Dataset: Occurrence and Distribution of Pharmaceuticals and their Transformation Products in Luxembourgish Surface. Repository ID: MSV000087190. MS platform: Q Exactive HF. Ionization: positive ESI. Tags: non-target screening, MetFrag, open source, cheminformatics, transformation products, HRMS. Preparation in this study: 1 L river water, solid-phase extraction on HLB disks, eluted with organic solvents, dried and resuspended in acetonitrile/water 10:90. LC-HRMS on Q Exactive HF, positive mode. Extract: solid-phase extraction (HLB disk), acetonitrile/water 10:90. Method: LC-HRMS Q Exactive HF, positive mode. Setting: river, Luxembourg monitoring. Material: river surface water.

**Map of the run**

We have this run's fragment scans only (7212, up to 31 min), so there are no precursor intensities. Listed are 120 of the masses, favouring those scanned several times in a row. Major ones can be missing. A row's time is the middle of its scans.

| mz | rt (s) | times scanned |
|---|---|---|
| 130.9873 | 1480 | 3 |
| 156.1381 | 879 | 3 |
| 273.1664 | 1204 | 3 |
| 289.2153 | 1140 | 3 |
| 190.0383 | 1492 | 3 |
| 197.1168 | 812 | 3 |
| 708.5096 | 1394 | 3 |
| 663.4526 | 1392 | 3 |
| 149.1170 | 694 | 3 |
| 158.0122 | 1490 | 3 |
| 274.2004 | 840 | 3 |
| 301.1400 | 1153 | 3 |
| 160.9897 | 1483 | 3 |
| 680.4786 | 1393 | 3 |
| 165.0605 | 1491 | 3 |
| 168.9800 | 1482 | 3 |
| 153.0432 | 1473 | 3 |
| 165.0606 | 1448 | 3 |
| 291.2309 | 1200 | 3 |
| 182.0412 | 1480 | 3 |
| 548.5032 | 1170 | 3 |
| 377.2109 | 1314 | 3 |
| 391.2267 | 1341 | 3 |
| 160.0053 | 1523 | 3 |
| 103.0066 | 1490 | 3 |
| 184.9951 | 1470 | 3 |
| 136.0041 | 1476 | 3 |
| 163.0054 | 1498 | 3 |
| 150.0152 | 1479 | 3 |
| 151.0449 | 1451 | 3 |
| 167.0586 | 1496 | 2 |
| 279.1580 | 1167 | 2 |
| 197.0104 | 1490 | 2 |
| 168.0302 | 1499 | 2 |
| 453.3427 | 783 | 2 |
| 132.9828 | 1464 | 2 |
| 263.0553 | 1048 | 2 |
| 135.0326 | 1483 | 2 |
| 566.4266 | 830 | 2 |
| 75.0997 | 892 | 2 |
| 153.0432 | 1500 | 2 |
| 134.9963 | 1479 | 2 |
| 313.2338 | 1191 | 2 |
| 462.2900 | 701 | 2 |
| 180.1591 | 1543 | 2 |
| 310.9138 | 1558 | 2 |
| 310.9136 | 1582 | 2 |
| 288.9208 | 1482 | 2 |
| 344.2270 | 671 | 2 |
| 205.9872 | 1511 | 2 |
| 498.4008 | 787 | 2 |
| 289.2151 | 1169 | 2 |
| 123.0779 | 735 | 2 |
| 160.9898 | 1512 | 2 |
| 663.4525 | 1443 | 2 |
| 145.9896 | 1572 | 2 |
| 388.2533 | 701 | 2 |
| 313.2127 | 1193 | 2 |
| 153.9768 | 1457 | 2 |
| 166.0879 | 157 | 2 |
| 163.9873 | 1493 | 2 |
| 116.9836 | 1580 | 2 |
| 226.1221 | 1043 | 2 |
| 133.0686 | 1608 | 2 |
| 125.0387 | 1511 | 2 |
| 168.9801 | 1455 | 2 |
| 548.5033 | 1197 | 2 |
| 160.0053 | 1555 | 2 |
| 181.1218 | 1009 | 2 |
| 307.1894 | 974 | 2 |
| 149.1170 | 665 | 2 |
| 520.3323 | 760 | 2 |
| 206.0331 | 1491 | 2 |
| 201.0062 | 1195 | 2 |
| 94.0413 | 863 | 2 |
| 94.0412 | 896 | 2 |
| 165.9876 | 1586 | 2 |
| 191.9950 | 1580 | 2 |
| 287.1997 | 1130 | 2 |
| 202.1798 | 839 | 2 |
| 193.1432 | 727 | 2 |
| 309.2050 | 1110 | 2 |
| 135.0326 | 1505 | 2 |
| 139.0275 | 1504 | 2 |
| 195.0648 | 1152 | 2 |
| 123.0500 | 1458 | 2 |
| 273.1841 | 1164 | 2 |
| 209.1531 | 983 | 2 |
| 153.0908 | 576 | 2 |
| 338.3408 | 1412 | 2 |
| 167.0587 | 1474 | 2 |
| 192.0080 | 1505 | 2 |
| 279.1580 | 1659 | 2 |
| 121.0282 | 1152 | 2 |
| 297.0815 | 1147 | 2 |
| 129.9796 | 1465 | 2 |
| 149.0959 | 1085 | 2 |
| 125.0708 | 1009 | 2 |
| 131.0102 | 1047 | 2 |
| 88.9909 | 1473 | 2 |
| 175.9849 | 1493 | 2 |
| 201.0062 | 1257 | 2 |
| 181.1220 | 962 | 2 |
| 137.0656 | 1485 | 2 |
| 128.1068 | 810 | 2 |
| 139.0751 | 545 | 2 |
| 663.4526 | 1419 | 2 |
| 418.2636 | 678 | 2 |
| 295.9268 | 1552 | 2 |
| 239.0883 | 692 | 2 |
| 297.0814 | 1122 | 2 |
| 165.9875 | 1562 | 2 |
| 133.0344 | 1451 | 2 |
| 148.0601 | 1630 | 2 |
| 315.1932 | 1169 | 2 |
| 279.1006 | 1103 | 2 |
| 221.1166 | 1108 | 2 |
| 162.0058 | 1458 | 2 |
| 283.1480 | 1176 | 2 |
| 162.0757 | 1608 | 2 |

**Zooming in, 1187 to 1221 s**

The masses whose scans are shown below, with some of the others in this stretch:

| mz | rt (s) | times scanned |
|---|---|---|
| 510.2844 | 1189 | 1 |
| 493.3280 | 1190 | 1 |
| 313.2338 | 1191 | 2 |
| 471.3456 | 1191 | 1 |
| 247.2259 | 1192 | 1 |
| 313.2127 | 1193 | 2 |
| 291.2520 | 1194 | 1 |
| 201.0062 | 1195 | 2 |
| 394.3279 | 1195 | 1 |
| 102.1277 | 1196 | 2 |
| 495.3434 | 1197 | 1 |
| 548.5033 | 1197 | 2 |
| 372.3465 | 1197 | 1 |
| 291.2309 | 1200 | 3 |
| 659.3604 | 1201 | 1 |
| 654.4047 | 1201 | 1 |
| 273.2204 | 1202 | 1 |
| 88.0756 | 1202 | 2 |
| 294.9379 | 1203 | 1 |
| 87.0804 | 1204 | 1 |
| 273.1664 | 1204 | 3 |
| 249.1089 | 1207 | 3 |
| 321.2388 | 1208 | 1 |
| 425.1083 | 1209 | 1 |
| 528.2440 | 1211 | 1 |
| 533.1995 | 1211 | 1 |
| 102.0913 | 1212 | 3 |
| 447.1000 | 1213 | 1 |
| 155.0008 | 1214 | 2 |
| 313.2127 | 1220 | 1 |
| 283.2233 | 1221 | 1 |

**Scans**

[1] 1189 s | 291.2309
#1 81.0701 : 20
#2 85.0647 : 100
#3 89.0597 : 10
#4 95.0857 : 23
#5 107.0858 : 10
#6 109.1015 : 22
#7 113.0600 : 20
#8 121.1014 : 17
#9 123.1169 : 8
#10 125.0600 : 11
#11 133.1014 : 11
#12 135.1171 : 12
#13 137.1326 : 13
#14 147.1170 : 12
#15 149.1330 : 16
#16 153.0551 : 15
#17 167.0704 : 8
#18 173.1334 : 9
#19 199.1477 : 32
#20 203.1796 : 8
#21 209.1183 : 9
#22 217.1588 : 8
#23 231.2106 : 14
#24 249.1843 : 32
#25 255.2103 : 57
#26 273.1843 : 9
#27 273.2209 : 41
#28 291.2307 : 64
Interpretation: C19H31O2+; most likely C19H30O2 as [M+H]+. No structure assigned.
Peaks: 81.0701: C6H9+; 85.0647: C5H9O+; 95.0857: C7H11+; 107.0858: C8H11+; 109.1015: C8H13+; 113.0600: C6H9O2+; 121.1014: C9H13+; 123.1169: C9H15+; 125.0600: C7H9O2+; 133.1014: C10H13+; 135.1171: C10H15+; 137.1326: C10H17+; 147.1170: C11H15+; 149.1330: C11H17+; 173.1334: C13H17+; 203.1796: C15H23+ loss of C4H8O2; 217.1588: C15H21O+ loss of C4H10O; 231.2106: C17H27+ loss of C2H4O2; 249.1843: C16H25O2+ loss of C3H6; 255.2103: C19H27+ loss of 2 H2O; 273.2209: C19H29O+ loss of H2O; 291.2307: C19H31O2+ precursor

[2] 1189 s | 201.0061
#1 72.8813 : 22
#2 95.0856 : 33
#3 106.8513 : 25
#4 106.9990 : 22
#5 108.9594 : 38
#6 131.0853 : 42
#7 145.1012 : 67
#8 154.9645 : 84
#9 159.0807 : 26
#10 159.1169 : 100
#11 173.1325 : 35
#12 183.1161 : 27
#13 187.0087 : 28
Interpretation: Neutral losses: C2H6O to 154.9645. Formula: undetermined. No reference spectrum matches.

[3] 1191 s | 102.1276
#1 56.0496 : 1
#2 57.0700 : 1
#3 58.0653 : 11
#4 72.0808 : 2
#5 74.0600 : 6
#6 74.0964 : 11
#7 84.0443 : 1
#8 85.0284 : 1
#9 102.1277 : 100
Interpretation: [M+H]+ of C6H15N, probably Triethylamine, CCN(CC)CC. Likely class: Organonitrogen compounds.
Candidates for C6H15N [M+H]+, with the chance of each: Triethylamine, CCN(CC)CC 0.75; none of these 0.25
Peaks: 57.0700: C4H9+ loss of C2H7N; 58.0653: C3H8N+ loss of C3H8; 72.0808: C4H10N+ loss of C2H6; 74.0964: C4H12N+ loss of C2H4; 102.1277: C6H16N+ precursor

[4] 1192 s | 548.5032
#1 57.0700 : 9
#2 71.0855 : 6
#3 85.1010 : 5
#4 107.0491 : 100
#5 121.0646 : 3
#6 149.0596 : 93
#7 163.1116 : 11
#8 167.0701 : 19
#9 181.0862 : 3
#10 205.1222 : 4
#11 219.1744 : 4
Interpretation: The ion is C35H66NO3+.
Peaks: 57.0700: C4H9+; 71.0855: C5H11+; 85.1010: C6H13+; 107.0491: C7H7O+; 149.0596: C9H9O2+; 163.1116: C11H15O+; 167.0701: C9H11O3+; 219.1744: C15H23O+

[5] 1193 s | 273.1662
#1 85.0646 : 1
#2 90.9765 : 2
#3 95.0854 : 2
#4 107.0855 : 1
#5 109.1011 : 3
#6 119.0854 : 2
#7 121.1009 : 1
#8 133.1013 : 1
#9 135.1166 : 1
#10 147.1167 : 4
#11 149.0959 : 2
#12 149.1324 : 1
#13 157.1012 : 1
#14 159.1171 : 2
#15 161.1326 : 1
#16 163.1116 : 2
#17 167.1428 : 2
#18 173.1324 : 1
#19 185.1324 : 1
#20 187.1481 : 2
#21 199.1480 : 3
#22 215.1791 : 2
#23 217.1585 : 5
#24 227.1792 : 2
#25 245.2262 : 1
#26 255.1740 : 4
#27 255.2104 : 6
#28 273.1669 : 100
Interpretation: By mass alone: 173.1324 C13H17+, 161.1326 C12H17+, 159.1171 C12H15+, 157.1012 C12H13+, 149.1324 C11H17+, 147.1167 C11H15+, 135.1166 C10H15+, 133.1013 C10H13+, 121.1009 C9H13+, 119.0854 C9H11+, 109.1011 C8H13+, 107.0855 C8H11+, 95.0854 C7H11+. Formula: undetermined. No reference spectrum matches.

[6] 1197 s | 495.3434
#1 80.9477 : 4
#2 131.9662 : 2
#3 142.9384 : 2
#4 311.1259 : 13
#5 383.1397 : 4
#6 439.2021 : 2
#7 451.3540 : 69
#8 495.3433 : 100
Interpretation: C30H48NaO4+; most likely C30H48O4 as [M+Na]+. No structure assigned.
Candidates for C30H48O4 [M+Na]+, with the chance of each: Hederagenin, CC1(C)CCC2(C(=O)O)CCC3(C)C(=CCC4C5(C)CCC(O)C(C)(CO)C5CCC43C)C2C1 0.38; Echinocystic acid, CC1(C)CCC2(C(=O)O)C(O)CC3(C)C(=CCC4C5(C)CCC(O)C(C)(C)C5CCC43C)C2C1 0.08; Maslinic acid, CC1(C)CCC2(C(=O)O)CCC3(C)C(=CCC4C5(C)CC(O)C(O)C(C)(C)C5CCC43C)C2C1 0.05; none of these 0.49
Peaks: 311.1259: C17H20NaO4+; 451.3540: C29H48NaO2+ loss of CO2; 495.3433: C30H48NaO4+ precursor

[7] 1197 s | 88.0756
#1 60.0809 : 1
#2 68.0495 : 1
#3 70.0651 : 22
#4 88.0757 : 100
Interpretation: C4H10NO+; most likely C4H9NO as [M+H]+. No structure assigned.
Candidates for C4H9NO [M+H]+, with the chance of each: Morpholine, C1COCCN1 0.33; 2-(1-Aziridinyl)ethanol, OCCN1CC1 0.06; none of these 0.61
Peaks: 60.0809: C3H10N+ loss of CO; 70.0651: C4H8N+ loss of H2O; 88.0757: C4H10NO+ precursor

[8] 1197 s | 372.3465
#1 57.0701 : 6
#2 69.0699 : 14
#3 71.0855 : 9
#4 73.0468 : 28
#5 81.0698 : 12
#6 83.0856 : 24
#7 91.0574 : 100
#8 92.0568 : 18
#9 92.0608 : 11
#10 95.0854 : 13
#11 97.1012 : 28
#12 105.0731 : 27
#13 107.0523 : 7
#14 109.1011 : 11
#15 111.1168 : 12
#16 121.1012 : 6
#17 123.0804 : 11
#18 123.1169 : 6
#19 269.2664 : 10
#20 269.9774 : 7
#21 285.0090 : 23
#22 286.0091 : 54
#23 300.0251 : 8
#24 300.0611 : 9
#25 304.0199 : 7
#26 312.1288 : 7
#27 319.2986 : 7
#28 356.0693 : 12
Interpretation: By mass alone: 123.1169 C9H15+, 121.1012 C9H13+, 111.1168 C8H15+, 109.1011 C8H13+, 97.1012 C7H13+, 95.0854 C7H11+, 83.0856 C6H11+, 81.0698 C6H9+, 71.0855 C5H11+, 69.0699 C5H9+, 57.0701 C4H9+. Formula: undetermined. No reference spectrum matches.

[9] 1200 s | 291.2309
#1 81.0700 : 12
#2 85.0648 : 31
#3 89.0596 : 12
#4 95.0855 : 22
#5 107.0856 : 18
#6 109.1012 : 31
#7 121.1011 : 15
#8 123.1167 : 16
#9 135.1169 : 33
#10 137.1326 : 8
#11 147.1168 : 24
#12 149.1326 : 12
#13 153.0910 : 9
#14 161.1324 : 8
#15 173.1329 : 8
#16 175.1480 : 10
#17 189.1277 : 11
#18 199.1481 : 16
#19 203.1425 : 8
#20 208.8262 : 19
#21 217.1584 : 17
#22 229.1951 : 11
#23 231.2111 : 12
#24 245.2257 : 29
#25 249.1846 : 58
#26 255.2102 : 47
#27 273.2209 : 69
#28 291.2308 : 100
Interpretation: The ion is C19H31O2+.
Peaks: 81.0700: C6H9+; 85.0648: C5H9O+; 95.0855: C7H11+; 107.0856: C8H11+; 109.1012: C8H13+; 121.1011: C9H13+; 123.1167: C9H15+; 135.1169: C10H15+; 137.1326: C10H17+; 147.1168: C11H15+; 149.1326: C11H17+; 153.0910: C9H13O2+; 161.1324: C12H17+; 173.1329: C13H17+; 175.1480: C13H19+; 189.1277: C13H17O+; 203.1425: C14H19O+ loss of C5H12O; 217.1584: C15H21O+ loss of C4H10O; 229.1951: C17H25+ loss of C2H6O2; 231.2111: C17H27+ loss of C2H4O2; 245.2257: C18H29+ loss of CH2O2; 249.1846: C16H25O2+ loss of C3H6; 255.2102: C19H27+ loss of 2 H2O; 273.2209: C19H29O+ loss of H2O; 291.2308: C19H31O2+ precursor

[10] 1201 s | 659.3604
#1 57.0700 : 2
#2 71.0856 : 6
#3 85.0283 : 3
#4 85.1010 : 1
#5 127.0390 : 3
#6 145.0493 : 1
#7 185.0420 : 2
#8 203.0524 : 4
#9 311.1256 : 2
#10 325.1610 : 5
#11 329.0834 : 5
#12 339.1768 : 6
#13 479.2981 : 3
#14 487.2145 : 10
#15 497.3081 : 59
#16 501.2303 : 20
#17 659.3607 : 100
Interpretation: C31H56NaO13+; most likely C31H56O13 as [M+Na]+. No structure assigned.
Peaks: 71.0856: C5H11+; 85.0283: C4H5O2+; 127.0390: C6H7O3+; 203.0524: C6H12NaO6+; 325.1610: C15H26NaO6+; 329.0834: C12H18NaO9+; 339.1768: C16H28NaO6+; 479.2981: C25H44NaO7+; 487.2145: C21H36NaO11+; 497.3081: C25H46NaO8+; 501.2303: C22H38NaO11+; 659.3607: C31H56NaO13+ precursor

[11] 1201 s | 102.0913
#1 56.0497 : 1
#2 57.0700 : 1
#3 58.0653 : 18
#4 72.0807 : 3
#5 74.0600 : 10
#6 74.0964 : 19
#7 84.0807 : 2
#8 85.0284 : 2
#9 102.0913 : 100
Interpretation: The ion is C5H12NO+.
Peaks: 56.0497: C3H6N+ loss of C2H6O; 57.0700: C4H9+ loss of CH3NO; 58.0653: C3H8N+ loss of C2H4O; 72.0807: C4H10N+ loss of CH2O; 74.0600: C3H8NO+ loss of C2H4; 74.0964: C4H12N+ loss of CO; 84.0807: C5H10N+ loss of H2O; 102.0913: C5H12NO+ precursor

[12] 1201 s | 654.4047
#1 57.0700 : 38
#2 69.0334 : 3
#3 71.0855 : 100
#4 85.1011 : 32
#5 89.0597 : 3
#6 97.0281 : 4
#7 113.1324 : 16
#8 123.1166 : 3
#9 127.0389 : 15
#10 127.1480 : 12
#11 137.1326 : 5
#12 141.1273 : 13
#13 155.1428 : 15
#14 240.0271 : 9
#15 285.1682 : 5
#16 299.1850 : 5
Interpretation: Appears at about the same time as scan 10, and the two masses fit one molecule, C31H56O13, as [M+Na]+ there and [M+NH4]+ here. The ion is then C31H60NO13+.
Peaks: 57.0700: C4H9+; 71.0855: C5H11+; 85.1011: C6H13+; 113.1324: C8H17+; 127.0389: C6H7O3+; 127.1480: C9H19+; 137.1326: C10H17+; 141.1273: C9H17O+; 155.1428: C10H19O+; 285.1682: C15H25O5+; 299.1850: C16H27O5+

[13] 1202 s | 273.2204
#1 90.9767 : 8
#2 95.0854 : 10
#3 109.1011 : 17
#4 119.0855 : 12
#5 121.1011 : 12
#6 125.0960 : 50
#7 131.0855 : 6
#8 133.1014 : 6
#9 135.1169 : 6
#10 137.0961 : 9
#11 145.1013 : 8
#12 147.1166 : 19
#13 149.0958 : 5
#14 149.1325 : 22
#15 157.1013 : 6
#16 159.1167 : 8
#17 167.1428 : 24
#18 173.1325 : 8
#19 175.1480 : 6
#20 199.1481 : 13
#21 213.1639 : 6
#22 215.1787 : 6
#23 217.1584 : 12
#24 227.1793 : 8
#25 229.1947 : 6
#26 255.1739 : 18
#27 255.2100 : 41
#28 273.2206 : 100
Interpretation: This mass peaks at the same time as that of scan 1, and the two masses fit one molecule, C19H30O2, as [M+H]+ there and [M+H-H2O]+ here. That would make the ion C19H29O+.
Peaks: 95.0854: C7H11+; 109.1011: C8H13+; 119.0855: C9H11+; 121.1011: C9H13+; 125.0960: C8H13O+; 131.0855: C10H11+; 133.1014: C10H13+; 135.1169: C10H15+; 137.0961: C9H13O+; 145.1013: C11H13+; 147.1166: C11H15+; 149.0958: C10H13O+; 149.1325: C11H17+; 157.1013: C12H13+; 159.1167: C12H15+; 167.1428: C11H19O+; 173.1325: C13H17+; 175.1480: C13H19+ loss of C6H10O; 199.1481: C15H19+ loss of C4H10O; 213.1639: C16H21+ loss of C3H8O; 215.1787: C16H23+ loss of C3H6O; 217.1584: C15H21O+ loss of C4H8; 227.1793: C17H23+ loss of C2H6O; 229.1947: C17H25+ loss of C2H4O; 255.2100: C19H27+ loss of H2O; 273.2206: C19H29O+ precursor

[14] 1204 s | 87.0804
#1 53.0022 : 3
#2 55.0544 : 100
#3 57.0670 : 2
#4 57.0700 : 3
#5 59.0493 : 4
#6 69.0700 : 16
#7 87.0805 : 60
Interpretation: C5H11O+; most likely C5H10O as [M+H]+. No structure assigned.
Candidates for C5H10O [M+H]+, with the chance of each: Pentanal, CCCCC=O 0.06; 2-Pentanone, CCCC(C)=O 0.05; Isovaleraldehyde, CC(C)CC=O 0.05; none of these 0.84
Peaks: 55.0544: C4H7+ loss of CH4O; 59.0493: C3H7O+ loss of C2H4; 69.0700: C5H9+ loss of H2O; 87.0805: C5H11O+ precursor

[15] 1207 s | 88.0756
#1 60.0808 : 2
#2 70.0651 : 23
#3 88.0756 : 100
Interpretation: C4H10NO+; most likely C4H9NO as [M+H]+. No structure assigned.
Candidates for C4H9NO [M+H]+, with the chance of each: Isobutyramide, CC(C)C(N)=O 0.14; 2-(1-Aziridinyl)ethanol, OCCN1CC1 0.05; pyrrolidin-3-ol, OC1CCNC1 0.03; none of these 0.78
Peaks: 60.0808: C3H10N+ loss of CO; 70.0651: C4H8N+ loss of H2O; 88.0756: C4H10NO+ precursor

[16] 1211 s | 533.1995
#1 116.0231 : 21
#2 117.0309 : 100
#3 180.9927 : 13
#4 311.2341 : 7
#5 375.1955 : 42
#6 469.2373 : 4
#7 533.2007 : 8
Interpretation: C26H38NaO6S2+; most likely C26H38O6S2 as [M+Na]+. No structure assigned.
Candidates for C26H38O6S2 [M+Na]+, with the chance of each: CCCCCCCCCCCCCC(S(=O)(=O)Oc1ccccc1)S(=O)(=O)Oc1ccccc1 (in silico) 0.14; none of these 0.86
Peaks: 116.0231: C6H5NaO+•; 117.0309: C6H6NaO+; 180.9927: C6H6NaO3S+; 311.2341: C20H32NaO+; 469.2373: C26H38NaO4S+ loss of O2S; 533.2007: C26H38NaO6S2+ precursor

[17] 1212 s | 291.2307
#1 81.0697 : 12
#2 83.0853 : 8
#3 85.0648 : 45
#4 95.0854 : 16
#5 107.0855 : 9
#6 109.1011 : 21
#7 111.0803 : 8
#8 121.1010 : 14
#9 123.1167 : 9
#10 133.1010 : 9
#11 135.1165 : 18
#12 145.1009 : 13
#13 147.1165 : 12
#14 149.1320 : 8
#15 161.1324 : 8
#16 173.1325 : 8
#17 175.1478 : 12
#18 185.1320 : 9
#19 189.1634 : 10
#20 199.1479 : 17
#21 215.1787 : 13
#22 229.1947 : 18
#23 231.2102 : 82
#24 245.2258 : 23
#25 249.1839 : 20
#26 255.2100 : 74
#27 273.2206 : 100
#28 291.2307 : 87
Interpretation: The ion is C19H31O2+.
Candidates for C19H30O2 [M+H]+, with the chance of each: androst-5-en-3beta,17beta-diol, CC12CCC(O)CC1=CCC1C2CCC2(C)C(O)CCC12 0.15; CC12CCC3C(CCC4CCCCC43C)C1CC(=O)OC2 0.09; CC12CCC3C(CCC4CCCCC43C)C1C(O)CC2=O 0.04; none of these 0.72
Peaks: 81.0697: C6H9+; 83.0853: C6H11+; 85.0648: C5H9O+; 95.0854: C7H11+; 107.0855: C8H11+; 109.1011: C8H13+; 111.0803: C7H11O+; 121.1010: C9H13+; 123.1167: C9H15+; 133.1010: C10H13+; 135.1165: C10H15+; 145.1009: C11H13+; 147.1165: C11H15+; 149.1320: C11H17+; 161.1324: C12H17+; 173.1325: C13H17+; 175.1478: C13H19+; 189.1634: C14H21+; 215.1787: C16H23+ loss of C3H8O2; 229.1947: C17H25+ loss of C2H6O2; 231.2102: C17H27+ loss of C2H4O2; 245.2258: C18H29+ loss of CH2O2; 249.1839: C16H25O2+ loss of C3H6; 255.2100: C19H27+ loss of 2 H2O; 273.2206: C19H29O+ loss of H2O; 291.2307: C19H31O2+ precursor

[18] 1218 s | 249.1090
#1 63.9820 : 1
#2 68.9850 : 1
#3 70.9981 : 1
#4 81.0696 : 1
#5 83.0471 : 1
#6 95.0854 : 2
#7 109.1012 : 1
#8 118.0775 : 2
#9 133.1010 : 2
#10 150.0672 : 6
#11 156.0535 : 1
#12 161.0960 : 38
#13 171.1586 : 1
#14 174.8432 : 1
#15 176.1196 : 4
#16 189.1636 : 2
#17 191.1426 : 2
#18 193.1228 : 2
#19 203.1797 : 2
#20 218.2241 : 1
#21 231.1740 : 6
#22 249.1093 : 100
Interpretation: By mass alone: 95.0854 C7H11+. Formula candidates: C12H16F3O2+ 0.09. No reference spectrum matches.

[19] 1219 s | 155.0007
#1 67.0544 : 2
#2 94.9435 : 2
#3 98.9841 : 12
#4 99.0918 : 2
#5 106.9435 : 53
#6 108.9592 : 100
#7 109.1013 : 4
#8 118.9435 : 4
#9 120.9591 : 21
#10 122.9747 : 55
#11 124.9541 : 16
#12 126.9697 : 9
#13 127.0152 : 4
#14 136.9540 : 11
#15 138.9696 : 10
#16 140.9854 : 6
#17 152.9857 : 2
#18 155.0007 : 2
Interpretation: Neutral losses: CH4O to 122.9747, C2H6O to 108.9592. Formula: undetermined. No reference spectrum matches.

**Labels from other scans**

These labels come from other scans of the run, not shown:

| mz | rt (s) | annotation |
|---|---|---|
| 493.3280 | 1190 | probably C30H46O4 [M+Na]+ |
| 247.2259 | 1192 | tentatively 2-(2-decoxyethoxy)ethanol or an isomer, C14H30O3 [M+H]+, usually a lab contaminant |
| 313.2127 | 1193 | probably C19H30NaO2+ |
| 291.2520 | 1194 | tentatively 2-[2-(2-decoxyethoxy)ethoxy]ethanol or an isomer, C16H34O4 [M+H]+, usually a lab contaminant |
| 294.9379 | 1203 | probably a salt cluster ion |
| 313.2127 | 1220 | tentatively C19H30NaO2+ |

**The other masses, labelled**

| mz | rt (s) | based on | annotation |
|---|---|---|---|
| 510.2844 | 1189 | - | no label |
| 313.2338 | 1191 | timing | probably [M+Na]+ of the molecule that gives 291.2520 (tentatively 2-[2-(2-decoxyethoxy)ethoxy]ethanol or an isomer), usually a lab contaminant |
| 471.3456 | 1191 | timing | probably [M+H]+ of the molecule that gives 493.3280 (C30H46O4) |
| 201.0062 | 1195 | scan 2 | no label |
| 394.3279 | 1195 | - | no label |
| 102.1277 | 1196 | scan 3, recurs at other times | likely Triethylamine, C6H15N [M+H]+, usually a lab contaminant (perhaps background, or a peak's tail) |
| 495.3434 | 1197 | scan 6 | probably C30H48O4 [M+Na]+ |
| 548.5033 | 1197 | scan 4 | C35H66NO3+ |
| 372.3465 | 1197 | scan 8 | no label |
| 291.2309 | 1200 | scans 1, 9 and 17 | probably C19H30O2 [M+H]+ |
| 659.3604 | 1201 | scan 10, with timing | probably [M+Na]+ of the molecule that gives 654.4047 (C31H56O13) |
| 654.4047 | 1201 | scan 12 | probably C31H56O13 [M+NH4]+ |
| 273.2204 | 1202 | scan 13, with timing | probably [M+H-H2O]+ of the molecule that gives 291.2309 (C19H30O2) |
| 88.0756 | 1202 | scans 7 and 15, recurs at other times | probably C4H9NO [M+H]+ (perhaps background, or a peak's tail) |
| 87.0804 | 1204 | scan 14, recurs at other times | probably C5H10O [M+H]+ (perhaps background, or a peak's tail) |
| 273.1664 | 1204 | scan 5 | no label |
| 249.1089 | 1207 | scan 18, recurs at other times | no label (perhaps background, or a peak's tail) |
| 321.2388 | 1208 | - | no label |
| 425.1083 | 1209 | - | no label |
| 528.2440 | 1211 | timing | probably [M+NH4]+ of the molecule that gives 533.1995 (C26H38O6S2) |
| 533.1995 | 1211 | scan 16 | probably C26H38O6S2 [M+Na]+ |
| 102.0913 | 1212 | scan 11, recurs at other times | C5H12NO+ (perhaps background, or a peak's tail) |
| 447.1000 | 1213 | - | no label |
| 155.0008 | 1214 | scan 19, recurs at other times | no label (perhaps background, or a peak's tail) |
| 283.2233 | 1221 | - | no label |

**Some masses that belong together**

- At 1190 s, 2 masses probably come from one molecule, C30H46O4: 493.3280 [M+Na]+ and 471.3456 [M+H]+.
- At 1194 s, 2 masses probably come from one molecule, tentatively 2-[2-(2-decoxyethoxy)ethoxy]ethanol or an isomer (C16H34O4), usually a lab contaminant: 291.2520 [M+H]+ and 313.2338 [M+Na]+.
- At 1200 s, 2 masses probably come from one molecule, C19H30O2: 291.2309 [M+H]+ and 273.2204 [M+H-H2O]+.
- At 1201 s, 2 masses probably come from one molecule, C31H56O13: 654.4047 [M+NH4]+ and 659.3604 [M+Na]+.
- At 1211 s, 2 masses probably come from one molecule, C26H38O6S2: 533.1995 [M+Na]+ and 528.2440 [M+NH4]+.